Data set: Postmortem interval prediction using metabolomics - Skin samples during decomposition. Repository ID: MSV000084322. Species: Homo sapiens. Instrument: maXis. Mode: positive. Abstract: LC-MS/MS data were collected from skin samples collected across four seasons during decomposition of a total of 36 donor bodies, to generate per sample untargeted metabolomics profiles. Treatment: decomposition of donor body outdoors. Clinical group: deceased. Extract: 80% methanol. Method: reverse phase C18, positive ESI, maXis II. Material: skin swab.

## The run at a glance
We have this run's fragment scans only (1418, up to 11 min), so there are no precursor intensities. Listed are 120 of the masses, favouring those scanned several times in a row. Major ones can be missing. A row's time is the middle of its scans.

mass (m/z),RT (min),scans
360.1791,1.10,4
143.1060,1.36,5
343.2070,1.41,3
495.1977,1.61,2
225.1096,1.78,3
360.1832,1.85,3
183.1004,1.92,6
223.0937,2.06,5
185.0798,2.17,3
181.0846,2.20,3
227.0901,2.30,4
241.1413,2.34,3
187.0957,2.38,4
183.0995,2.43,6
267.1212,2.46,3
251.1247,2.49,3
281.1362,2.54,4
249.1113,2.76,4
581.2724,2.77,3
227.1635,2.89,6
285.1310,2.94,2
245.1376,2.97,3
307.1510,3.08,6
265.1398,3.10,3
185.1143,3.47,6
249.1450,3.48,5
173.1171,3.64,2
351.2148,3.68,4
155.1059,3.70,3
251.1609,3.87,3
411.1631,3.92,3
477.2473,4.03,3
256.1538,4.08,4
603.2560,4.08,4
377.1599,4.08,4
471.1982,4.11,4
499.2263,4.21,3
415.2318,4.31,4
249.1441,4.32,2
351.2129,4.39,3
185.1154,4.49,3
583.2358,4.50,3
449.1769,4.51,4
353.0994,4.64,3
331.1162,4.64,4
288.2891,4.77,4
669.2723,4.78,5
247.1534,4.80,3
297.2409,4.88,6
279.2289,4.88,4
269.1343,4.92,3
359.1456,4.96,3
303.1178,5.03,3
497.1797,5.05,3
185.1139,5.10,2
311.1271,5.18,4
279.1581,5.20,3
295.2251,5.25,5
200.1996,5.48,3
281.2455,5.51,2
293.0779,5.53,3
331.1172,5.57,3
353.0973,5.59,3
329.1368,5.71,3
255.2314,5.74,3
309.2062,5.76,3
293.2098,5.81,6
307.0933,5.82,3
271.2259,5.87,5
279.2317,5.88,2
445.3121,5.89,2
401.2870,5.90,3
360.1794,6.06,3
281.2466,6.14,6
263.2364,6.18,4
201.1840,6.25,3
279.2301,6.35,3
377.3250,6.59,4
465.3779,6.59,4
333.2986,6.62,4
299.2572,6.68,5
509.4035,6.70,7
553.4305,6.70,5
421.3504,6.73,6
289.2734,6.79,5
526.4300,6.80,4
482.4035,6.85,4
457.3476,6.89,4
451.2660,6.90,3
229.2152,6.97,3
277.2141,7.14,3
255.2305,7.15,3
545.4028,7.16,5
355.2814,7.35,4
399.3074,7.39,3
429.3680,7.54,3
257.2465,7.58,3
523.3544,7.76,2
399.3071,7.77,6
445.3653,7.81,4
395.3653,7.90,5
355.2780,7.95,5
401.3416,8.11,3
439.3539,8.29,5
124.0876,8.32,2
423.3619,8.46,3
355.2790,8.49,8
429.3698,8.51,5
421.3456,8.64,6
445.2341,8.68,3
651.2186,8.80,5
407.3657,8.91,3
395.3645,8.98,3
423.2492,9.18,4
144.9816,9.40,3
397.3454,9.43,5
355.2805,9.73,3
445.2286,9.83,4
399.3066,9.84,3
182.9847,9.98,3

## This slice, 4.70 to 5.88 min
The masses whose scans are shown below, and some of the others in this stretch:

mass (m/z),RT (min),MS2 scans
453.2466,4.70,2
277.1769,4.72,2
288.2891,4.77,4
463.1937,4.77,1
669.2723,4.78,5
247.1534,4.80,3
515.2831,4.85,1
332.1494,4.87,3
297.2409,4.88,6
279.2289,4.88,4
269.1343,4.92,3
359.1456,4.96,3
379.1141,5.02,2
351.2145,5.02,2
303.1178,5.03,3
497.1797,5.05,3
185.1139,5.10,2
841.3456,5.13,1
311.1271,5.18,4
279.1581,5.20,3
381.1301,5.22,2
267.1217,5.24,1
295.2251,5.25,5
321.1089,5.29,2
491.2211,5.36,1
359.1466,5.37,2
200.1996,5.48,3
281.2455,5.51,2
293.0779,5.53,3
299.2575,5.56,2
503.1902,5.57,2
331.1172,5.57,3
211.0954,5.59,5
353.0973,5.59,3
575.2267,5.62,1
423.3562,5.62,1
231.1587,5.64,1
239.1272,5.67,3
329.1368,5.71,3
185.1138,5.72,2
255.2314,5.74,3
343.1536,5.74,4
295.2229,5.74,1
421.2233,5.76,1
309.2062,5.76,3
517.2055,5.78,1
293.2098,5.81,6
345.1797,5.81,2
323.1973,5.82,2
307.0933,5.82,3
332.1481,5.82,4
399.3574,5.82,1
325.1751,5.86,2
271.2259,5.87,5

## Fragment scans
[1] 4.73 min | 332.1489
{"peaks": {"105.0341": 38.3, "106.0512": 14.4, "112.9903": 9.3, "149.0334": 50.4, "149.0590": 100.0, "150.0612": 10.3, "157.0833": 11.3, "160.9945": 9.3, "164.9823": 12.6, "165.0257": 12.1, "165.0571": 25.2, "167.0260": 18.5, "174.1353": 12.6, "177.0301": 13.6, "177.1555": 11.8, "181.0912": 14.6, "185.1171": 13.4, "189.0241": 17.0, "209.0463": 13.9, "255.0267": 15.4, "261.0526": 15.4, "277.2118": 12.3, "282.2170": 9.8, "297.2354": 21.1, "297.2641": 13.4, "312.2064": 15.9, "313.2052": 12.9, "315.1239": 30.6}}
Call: Ion formula probably C18H22NO5+.
Candidates for C18H18O5 [M+NH4]+, with the chance of each:
Diethylene glycol dibenzoate, O=C(OCCOCCOC(=O)c1ccccc1)c1ccccc1: 21%
other: 79%
Peaks:
105.0341 C7H5O+
106.0512 C3H8NO3+
149.0590 C9H9O2+
185.1171 C10H17O3+
209.0463 C10H9O5+
315.1239 C18H19O5+ loss of NH3

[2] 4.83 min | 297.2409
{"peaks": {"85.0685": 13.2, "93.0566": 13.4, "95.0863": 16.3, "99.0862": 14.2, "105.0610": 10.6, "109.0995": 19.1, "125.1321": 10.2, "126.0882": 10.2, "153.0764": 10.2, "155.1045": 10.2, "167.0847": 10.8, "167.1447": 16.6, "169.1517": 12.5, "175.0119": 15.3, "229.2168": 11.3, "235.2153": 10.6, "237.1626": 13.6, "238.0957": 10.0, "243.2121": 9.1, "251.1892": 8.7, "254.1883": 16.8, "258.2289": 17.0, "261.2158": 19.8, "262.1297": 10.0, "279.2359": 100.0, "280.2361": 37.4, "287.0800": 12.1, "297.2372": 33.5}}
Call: Ion formula probably C18H33O3+. Some main peaks are unassigned, so the spectrum may be mixed.

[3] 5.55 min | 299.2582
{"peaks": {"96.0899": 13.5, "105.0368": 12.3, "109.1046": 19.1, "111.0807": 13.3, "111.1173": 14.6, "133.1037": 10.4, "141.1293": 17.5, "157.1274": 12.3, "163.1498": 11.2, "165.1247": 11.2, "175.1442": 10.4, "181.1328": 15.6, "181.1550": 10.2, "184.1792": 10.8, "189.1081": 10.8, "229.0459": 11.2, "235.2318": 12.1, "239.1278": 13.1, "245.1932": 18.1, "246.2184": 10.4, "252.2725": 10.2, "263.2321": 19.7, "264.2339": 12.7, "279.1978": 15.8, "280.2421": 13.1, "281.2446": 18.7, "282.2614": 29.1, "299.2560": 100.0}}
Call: Ion formula probably C18H35O3+. Some main peaks are unassigned, so the spectrum may be mixed.

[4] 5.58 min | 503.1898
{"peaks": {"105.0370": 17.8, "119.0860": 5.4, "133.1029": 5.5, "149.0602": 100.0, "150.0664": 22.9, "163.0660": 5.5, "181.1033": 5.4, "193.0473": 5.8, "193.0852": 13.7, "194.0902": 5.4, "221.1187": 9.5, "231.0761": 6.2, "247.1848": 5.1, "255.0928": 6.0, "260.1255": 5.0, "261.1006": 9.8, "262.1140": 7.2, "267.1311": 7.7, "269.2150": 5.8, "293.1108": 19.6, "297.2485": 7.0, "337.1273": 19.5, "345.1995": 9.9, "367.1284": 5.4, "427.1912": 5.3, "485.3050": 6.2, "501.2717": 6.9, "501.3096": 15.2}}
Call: Ion C26H31O10+, likely [M+H]+ of C26H30O10; structure open. A better scan would help confirm this.
Candidates for C26H30O10 [M+H]+, with the chance of each:
O=C(CCC(=O)OCCOCCOC(=O)c1ccccc1)OCCOCCOC(=O)c1ccccc1 (in silico): 20%
other: 80%
Peaks:
119.0860 C9H11+
133.1029 C10H13+
149.0602 C9H9O2+
193.0852 C11H13O3+
221.1187 C13H17O3+
337.1273 C17H21O7+

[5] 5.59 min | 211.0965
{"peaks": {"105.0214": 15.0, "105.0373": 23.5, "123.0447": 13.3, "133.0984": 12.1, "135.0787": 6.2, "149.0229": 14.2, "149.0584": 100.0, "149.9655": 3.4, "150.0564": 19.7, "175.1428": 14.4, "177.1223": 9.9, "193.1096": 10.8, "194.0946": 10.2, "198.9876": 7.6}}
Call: [M+H]+ of C11H14O4, probably 2-(2-Hydroxyethoxy)ethyl benzoate, O=C(OCCOCCO)c1ccccc1. Likely class: Benzene and substituted derivatives. A better scan would help confirm this.
Candidates for C11H14O4 [M+H]+, with the chance of each:
2-(2-Hydroxyethoxy)ethyl benzoate, O=C(OCCOCCO)c1ccccc1: 71%
other: 29%
Peaks:
123.0447 C7H7O2+ (*OC(=O)c1ccccc1)
149.0229 C8H5O3+
149.0584 C9H9O2+ (*CCOC(=O)c1ccccc1)

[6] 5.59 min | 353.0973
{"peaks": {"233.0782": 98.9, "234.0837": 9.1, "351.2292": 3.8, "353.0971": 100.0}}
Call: Ion C18H18NaO6+, likely [M+Na]+ of C18H18O6; structure open. A better scan would help confirm this.
Candidates for C18H18O6 [M+Na]+, with the chance of each:
O=C(OCCOCCOC(=O)c1ccccc1O)c1ccccc1 (in silico): 18%
other: 82%
Peaks:
233.0782 C11H14NaO4+
353.0971 C18H18NaO6+ precursor

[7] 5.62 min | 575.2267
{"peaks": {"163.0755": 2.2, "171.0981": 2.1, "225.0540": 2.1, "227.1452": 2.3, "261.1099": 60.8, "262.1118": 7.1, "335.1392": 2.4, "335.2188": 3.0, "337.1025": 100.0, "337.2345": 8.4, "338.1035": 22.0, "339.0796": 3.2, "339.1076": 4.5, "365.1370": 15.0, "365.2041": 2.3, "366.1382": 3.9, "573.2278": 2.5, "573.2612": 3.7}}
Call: Ion formula probably C31H36NaO9+.
Peaks:
337.1025 C18H18NaO5+

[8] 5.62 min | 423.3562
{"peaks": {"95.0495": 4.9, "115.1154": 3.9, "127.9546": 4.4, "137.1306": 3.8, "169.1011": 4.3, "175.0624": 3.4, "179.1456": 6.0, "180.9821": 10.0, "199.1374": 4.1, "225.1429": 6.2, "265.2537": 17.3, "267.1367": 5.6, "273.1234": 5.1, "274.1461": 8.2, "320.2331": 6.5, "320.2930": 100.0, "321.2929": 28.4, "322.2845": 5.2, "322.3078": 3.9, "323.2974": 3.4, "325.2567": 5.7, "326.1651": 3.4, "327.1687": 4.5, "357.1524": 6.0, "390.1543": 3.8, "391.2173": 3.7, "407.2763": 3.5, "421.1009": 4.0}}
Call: Candidate ion formulas, none certain: C25H47N2O3+, score 0.32. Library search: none.

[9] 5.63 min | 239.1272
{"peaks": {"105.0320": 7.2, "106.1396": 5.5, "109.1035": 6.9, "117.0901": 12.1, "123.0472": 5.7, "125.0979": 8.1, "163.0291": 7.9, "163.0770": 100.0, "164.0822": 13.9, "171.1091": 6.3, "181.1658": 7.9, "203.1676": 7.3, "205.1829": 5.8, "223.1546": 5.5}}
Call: Ion C13H19O4+, likely [M+H]+ of C13H18O4; structure open. Likely class: Benzene and substituted derivatives. A better scan would help confirm this.
Candidates for C13H18O4 [M+H]+, with the chance of each:
1-(2-hydroxypropoxy)propan-2-yl benzoate, CC(O)COCC(C)OC(=O)c1ccccc1: 17%
1-(1-hydroxypropan-2-yloxy)propan-2-yl benzoate, CC(CO)OCC(C)OC(=O)c1ccccc1: 8%
2-(2-hydroxypropoxy)propyl benzoate, CC(O)COC(C)COC(=O)c1ccccc1: 8%
3-(3-hydroxypropoxy)propyl benzoate, O=C(OCCCOCCCO)c1ccccc1: 5%
2-(1-hydroxypropan-2-yloxy)propyl benzoate, CC(CO)OC(C)COC(=O)c1ccccc1: 4%
other: 58%
Peaks:
105.0320 C7H5O+
117.0901 C6H13O2+
125.0979 C8H13O+
163.0770 C10H11O2+ loss of C3H8O2

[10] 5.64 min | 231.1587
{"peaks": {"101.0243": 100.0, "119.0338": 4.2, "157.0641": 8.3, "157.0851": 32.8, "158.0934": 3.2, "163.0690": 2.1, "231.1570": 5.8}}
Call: [M+H]+ of C12H22O4, probably Dibutyl succinate, CCCCOC(=O)CCC(=O)OCCCC. Likely class: Fatty Acyls.
Candidates for C12H22O4 [M+H]+, with the chance of each:
Dibutyl succinate, CCCCOC(=O)CCC(=O)OCCCC: 81%
other: 19%
Peaks:
101.0243 C4H5O3+
119.0338 C4H7O4+
157.0851 C8H13O3+ (*C(=O)CCC(=O)OCCCC)
231.1570 C12H23O4+ precursor

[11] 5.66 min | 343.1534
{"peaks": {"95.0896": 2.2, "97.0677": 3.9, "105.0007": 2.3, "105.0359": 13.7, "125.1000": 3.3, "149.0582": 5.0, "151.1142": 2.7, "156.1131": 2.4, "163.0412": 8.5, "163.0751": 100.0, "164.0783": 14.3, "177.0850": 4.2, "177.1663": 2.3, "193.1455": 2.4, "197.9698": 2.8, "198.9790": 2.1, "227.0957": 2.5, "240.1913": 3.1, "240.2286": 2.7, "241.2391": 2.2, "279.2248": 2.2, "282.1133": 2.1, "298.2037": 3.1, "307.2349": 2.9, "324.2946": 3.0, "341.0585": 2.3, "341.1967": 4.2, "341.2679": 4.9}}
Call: [M+H]+ of C20H22O5; best candidate, uncertain: Di(propylene glycol) dibenzoate, CC(COCC(C)OC(=O)c1ccccc1)OC(=O)c1ccccc1. A better scan would help confirm this.
Candidates for C20H22O5 [M+H]+, with the chance of each:
Di(propylene glycol) dibenzoate, CC(COCC(C)OC(=O)c1ccccc1)OC(=O)c1ccccc1: 56%
2-(2-benzoyloxypropoxy)propyl benzoate, CC(COC(=O)c1ccccc1)OCC(C)OC(=O)c1ccccc1: 7%
3-(3-benzoyloxypropoxy)propyl benzoate, O=C(OCCCOCCCOC(=O)c1ccccc1)c1ccccc1: 5%
other: 32%
Peaks:
149.0582 C9H9O2+
163.0751 C10H11O2+

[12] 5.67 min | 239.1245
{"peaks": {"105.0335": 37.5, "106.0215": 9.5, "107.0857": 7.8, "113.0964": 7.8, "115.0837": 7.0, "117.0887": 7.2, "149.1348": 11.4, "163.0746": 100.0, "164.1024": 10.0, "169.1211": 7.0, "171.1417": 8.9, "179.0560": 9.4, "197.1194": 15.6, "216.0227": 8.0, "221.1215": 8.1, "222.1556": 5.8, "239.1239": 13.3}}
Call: Ion C13H19O4+, likely [M+H]+ of C13H18O4; structure open. Likely class: Benzene and substituted derivatives. A better scan would help confirm this.
Peaks:
105.0335 C7H5O+
107.0857 C8H11+
113.0964 C7H13O+
163.0746 C10H11O2+ loss of C3H8O2
169.1211 C10H17O2+ loss of C3H2O2
197.1194 C11H17O3+ loss of C2H2O

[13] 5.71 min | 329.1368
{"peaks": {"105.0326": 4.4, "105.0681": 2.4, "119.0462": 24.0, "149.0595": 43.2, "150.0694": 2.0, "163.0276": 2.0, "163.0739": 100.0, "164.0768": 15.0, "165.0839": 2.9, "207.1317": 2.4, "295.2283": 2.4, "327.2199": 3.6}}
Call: Ion formula probably C19H21O5+. A better scan would help confirm this.
Peaks:
105.0326 C7H5O+
149.0595 C9H9O2+
163.0739 C10H11O2+

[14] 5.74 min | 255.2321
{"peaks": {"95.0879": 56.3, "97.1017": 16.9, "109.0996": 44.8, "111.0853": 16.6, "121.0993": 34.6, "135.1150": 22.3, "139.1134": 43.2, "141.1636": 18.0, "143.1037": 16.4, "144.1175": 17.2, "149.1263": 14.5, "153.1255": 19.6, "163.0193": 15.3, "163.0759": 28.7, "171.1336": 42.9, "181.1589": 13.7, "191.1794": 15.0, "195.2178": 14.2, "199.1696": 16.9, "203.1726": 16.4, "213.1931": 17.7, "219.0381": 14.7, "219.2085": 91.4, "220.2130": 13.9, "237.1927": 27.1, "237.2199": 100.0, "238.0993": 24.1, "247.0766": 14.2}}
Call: Ion formula C16H31O2+; adduct and structure open. Some main peaks are unassigned, so the spectrum may be mixed.

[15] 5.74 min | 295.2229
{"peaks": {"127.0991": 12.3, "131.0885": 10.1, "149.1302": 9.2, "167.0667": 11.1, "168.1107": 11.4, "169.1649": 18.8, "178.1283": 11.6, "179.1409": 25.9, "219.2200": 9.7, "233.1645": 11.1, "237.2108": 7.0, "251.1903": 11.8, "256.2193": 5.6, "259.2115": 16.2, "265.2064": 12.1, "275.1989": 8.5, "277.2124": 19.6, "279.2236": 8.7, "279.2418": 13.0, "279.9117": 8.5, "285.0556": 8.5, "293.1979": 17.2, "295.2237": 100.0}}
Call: Ion formula probably C18H31O3+. A better scan would help confirm this. Some main peaks are unassigned, so the spectrum may be mixed.

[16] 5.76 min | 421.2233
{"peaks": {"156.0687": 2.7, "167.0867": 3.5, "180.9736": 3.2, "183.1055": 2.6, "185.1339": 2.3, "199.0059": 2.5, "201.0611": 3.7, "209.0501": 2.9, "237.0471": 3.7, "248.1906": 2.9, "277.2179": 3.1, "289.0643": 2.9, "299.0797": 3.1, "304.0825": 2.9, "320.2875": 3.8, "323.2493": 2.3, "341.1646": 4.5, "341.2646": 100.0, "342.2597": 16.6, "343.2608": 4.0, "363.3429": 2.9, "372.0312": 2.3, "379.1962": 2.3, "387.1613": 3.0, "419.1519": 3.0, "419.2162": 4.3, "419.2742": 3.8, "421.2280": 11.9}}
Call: Ion C18H38NaO7S+, likely [M+Na]+ of C18H38O7S; structure open. A better scan would help confirm this.
Candidates for C18H38O7S [M+Na]+, with the chance of each:
2-[2-(2-dodecoxyethoxy)ethoxy]ethyl hydrogen sulfate, CCCCCCCCCCCCOCCOCCOCCOS(=O)(=O)O: 33%
other: 67%
Peaks:
341.1646 C14H29O7S+ loss of C4H9Na
341.2646 C18H38NaO4+ loss of SO3
421.2280 C18H38NaO7S+ precursor

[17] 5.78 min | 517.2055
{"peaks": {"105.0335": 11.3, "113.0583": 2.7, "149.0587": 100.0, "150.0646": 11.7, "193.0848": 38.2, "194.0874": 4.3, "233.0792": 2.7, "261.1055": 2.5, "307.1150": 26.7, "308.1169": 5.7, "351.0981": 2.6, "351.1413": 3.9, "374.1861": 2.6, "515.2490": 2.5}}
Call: Ion formula probably C27H33O10+. Likely class: Benzene and substituted derivatives.
Candidates for C27H32O10 [M+H]+, with the chance of each:
O=C(CCCC(=O)OCCOCCOC(=O)c1ccccc1)OCCOCCOC(=O)c1ccccc1 (in silico): 15%
CC(C)(C(=O)OCCOCCOC(=O)c1ccccc1)C(=O)OCCOCCOC(=O)c1ccccc1 (in silico): 3%
other: 82%
Peaks:
105.0335 C7H5O+
149.0587 C9H9O2+
193.0848 C11H13O3+
307.1150 C16H19O6+

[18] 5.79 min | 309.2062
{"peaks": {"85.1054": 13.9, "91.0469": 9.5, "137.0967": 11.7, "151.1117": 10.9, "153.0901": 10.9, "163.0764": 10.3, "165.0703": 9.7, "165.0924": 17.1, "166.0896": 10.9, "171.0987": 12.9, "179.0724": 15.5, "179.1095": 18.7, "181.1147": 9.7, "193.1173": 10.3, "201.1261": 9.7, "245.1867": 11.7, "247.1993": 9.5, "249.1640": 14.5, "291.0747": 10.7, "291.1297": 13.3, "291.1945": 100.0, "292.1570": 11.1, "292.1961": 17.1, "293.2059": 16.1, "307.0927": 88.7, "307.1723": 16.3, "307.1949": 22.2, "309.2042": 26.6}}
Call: Ion formula probably C18H29O4+. Some main peaks are unassigned, so the spectrum may be mixed.

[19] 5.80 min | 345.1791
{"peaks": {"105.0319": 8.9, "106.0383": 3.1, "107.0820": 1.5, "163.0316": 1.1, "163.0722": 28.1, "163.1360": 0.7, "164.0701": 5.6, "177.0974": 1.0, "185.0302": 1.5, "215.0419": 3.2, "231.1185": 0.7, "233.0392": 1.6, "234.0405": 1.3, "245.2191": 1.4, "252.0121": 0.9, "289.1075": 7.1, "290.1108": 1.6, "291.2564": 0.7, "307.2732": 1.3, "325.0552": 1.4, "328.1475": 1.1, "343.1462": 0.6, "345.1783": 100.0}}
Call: Ion formula probably C19H25N2O4+. A better scan would help confirm this.
Peaks:
105.0319 C7H5O+
107.0820 C3H11N2O2+
163.0722 C5H11N2O4+
164.0701 C9H10NO2+
345.1783 C19H25N2O4+ precursor

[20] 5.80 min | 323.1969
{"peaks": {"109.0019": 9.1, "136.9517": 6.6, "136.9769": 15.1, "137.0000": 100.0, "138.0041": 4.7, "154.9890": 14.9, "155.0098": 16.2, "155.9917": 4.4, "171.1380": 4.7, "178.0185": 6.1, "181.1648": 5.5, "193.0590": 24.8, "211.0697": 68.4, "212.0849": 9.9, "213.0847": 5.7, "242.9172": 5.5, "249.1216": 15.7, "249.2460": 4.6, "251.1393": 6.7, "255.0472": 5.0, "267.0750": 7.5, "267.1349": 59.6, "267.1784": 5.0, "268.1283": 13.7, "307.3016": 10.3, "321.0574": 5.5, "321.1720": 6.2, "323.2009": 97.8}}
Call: [M+H]+ of C15H31O5P; best candidate, uncertain: butyl 3-dibutoxyphosphorylpropanoate, CCCCOC(=O)CCP(=O)(OCCCC)OCCCC. Likely class: Organic phosphonic acids and derivatives. A better scan would help confirm this.
Candidates for C15H31O5P [M+H]+, with the chance of each:
butyl 3-dibutoxyphosphorylpropanoate, CCCCOC(=O)CCP(=O)(OCCCC)OCCCC: 68%
other: 32%
Peaks:
137.0000 C3H6O4P+
155.0098 C3H8O5P+
171.1380 C10H19O2+
251.1393 C11H24O4P+ loss of C4H8O
267.1349 C11H24O5P+ loss of C4H8
323.2009 C15H32O5P+ precursor

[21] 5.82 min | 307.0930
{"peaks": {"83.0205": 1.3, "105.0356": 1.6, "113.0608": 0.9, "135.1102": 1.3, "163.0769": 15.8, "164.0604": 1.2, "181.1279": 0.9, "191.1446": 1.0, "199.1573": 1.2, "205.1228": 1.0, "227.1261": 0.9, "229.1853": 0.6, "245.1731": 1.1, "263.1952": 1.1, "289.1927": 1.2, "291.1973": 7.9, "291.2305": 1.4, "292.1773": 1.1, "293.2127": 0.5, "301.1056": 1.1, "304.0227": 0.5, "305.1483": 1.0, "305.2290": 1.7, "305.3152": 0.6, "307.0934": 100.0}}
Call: Ion formula probably C17H16NaO4+. A better scan would help confirm this.
Candidates for C17H16O4 [M+Na]+, with the chance of each:
CC(COC(=O)c1ccccc1)OC(=O)c1ccccc1: 15%
3-benzoyloxypropyl benzoate, O=C(OCCCOC(=O)c1ccccc1)c1ccccc1: 7%
other: 78%
Peaks:
113.0608 C6H9O2+
163.0769 C10H11O2+
307.0934 C17H16NaO4+ precursor

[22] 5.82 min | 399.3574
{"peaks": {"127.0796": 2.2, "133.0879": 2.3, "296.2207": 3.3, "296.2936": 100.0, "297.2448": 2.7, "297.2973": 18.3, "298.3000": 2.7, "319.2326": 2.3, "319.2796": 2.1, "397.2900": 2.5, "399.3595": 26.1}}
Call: Likely pendecamaine, CCCCCCCCCCCCCCCC(=O)NCCC[N+](C)(C)CC(=O)[O-] or a close isomer (C23H46N2O3, [M+H]+). Likely class: Carboxylic acids and derivatives.
Peaks:
296.2936 C19H38NO+
399.3595 C23H47N2O3+ precursor

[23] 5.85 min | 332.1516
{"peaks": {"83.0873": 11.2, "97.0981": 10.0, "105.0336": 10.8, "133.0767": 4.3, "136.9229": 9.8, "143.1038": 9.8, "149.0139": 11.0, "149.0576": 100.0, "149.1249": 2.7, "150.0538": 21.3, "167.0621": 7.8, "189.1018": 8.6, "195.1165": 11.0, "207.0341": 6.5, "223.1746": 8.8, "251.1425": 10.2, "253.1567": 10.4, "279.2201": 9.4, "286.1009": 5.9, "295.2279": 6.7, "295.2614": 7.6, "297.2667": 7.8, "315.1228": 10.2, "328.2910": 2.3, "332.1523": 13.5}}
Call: Ion formula C18H22NO5+; adduct and structure open. A better scan would help confirm this.

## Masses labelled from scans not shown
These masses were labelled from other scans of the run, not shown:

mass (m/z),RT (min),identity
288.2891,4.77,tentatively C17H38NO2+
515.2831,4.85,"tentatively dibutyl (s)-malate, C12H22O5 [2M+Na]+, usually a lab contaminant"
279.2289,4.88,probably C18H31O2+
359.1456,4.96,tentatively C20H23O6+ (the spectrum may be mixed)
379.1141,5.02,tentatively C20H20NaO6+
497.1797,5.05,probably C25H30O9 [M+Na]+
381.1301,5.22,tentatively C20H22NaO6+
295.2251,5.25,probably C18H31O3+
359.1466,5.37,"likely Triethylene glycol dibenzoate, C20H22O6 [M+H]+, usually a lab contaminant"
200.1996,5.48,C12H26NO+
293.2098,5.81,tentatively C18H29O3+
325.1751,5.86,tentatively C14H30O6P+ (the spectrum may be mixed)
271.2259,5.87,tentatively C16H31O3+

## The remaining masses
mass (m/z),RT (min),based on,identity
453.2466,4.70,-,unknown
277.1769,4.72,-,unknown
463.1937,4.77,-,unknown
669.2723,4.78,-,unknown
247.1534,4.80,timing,"probably [M+H]+ of the molecule that gives 515.2831 (tentatively dibutyl (s)-malate), usually a lab contaminant"
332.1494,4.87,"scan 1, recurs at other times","tentatively C18H22NO5+ (perhaps background, or a peak's tail)"
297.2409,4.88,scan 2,tentatively C18H33O3+ (the spectrum may be mixed)
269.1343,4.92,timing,"probably [M+Na]+ of the molecule that gives 515.2831 (tentatively dibutyl (s)-malate), usually a lab contaminant"
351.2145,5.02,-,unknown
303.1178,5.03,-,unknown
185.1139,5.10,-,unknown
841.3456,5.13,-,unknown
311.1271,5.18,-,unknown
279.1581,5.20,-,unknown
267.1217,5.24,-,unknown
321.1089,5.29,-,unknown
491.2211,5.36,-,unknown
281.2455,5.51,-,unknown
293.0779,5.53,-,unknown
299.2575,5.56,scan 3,tentatively C18H35O3+ (the spectrum may be mixed)
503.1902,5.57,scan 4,probably C26H30O10 [M+H]+
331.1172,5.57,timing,probably [M+H]+ of the molecule that gives 353.0973 (C18H18O6)
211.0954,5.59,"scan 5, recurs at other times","likely 2-(2-Hydroxyethoxy)ethyl benzoate, C11H14O4 [M+H]+, usually a lab contaminant (perhaps background, or a peak's tail)"
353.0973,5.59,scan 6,probably C18H18O6 [M+Na]+
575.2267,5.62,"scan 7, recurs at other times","tentatively C31H36NaO9+ (perhaps background, or a peak's tail)"
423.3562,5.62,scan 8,unknown
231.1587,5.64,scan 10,"likely Dibutyl succinate, C12H22O4 [M+H]+, usually a lab contaminant"
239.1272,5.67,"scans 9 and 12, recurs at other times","probably C13H18O4 [M+H]+ (perhaps background, or a peak's tail)"
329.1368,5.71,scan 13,tentatively C19H21O5+
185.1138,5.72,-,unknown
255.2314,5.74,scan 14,probably C16H31O2+ (the spectrum may be mixed)
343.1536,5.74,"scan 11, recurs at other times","tentatively Di(propylene glycol) dibenzoate, C20H22O5 [M+H]+, usually a lab contaminant (perhaps background, or a peak's tail)"
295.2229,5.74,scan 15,tentatively C18H31O3+ (the spectrum may be mixed)
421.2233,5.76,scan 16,probably C18H38O7S [M+Na]+
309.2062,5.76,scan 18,tentatively C18H29O4+ (the spectrum may be mixed)
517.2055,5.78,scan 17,tentatively C27H33O10+
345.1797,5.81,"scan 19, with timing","tentatively C19H25N2O4+, though it may just be [M+Na]+ of the molecule that gives 323.1973 (tentatively butyl 3-dibutoxyphosphorylpropanoate), usually a lab contaminant"
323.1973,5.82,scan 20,"tentatively butyl 3-dibutoxyphosphorylpropanoate, C15H31O5P [M+H]+, usually a lab contaminant"
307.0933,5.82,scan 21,tentatively C17H16NaO4+
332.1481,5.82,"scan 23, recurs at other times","probably C18H22NO5+ (perhaps background, or a peak's tail)"
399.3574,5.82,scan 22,"likely pendecamaine or an isomer, C23H46N2O3 [M+H]+, usually a lab contaminant"

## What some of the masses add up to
- At 4.85 min, 3 masses probably come from one molecule, tentatively dibutyl (s)-malate (C12H22O5), usually a lab contaminant: 515.2831 [2M+Na]+, 247.1534 [M+H]+ and 269.1343 [M+Na]+.
- At 5.59 min, 2 masses probably come from one molecule, C18H18O6: 353.0973 [M+Na]+ and 331.1172 [M+H]+.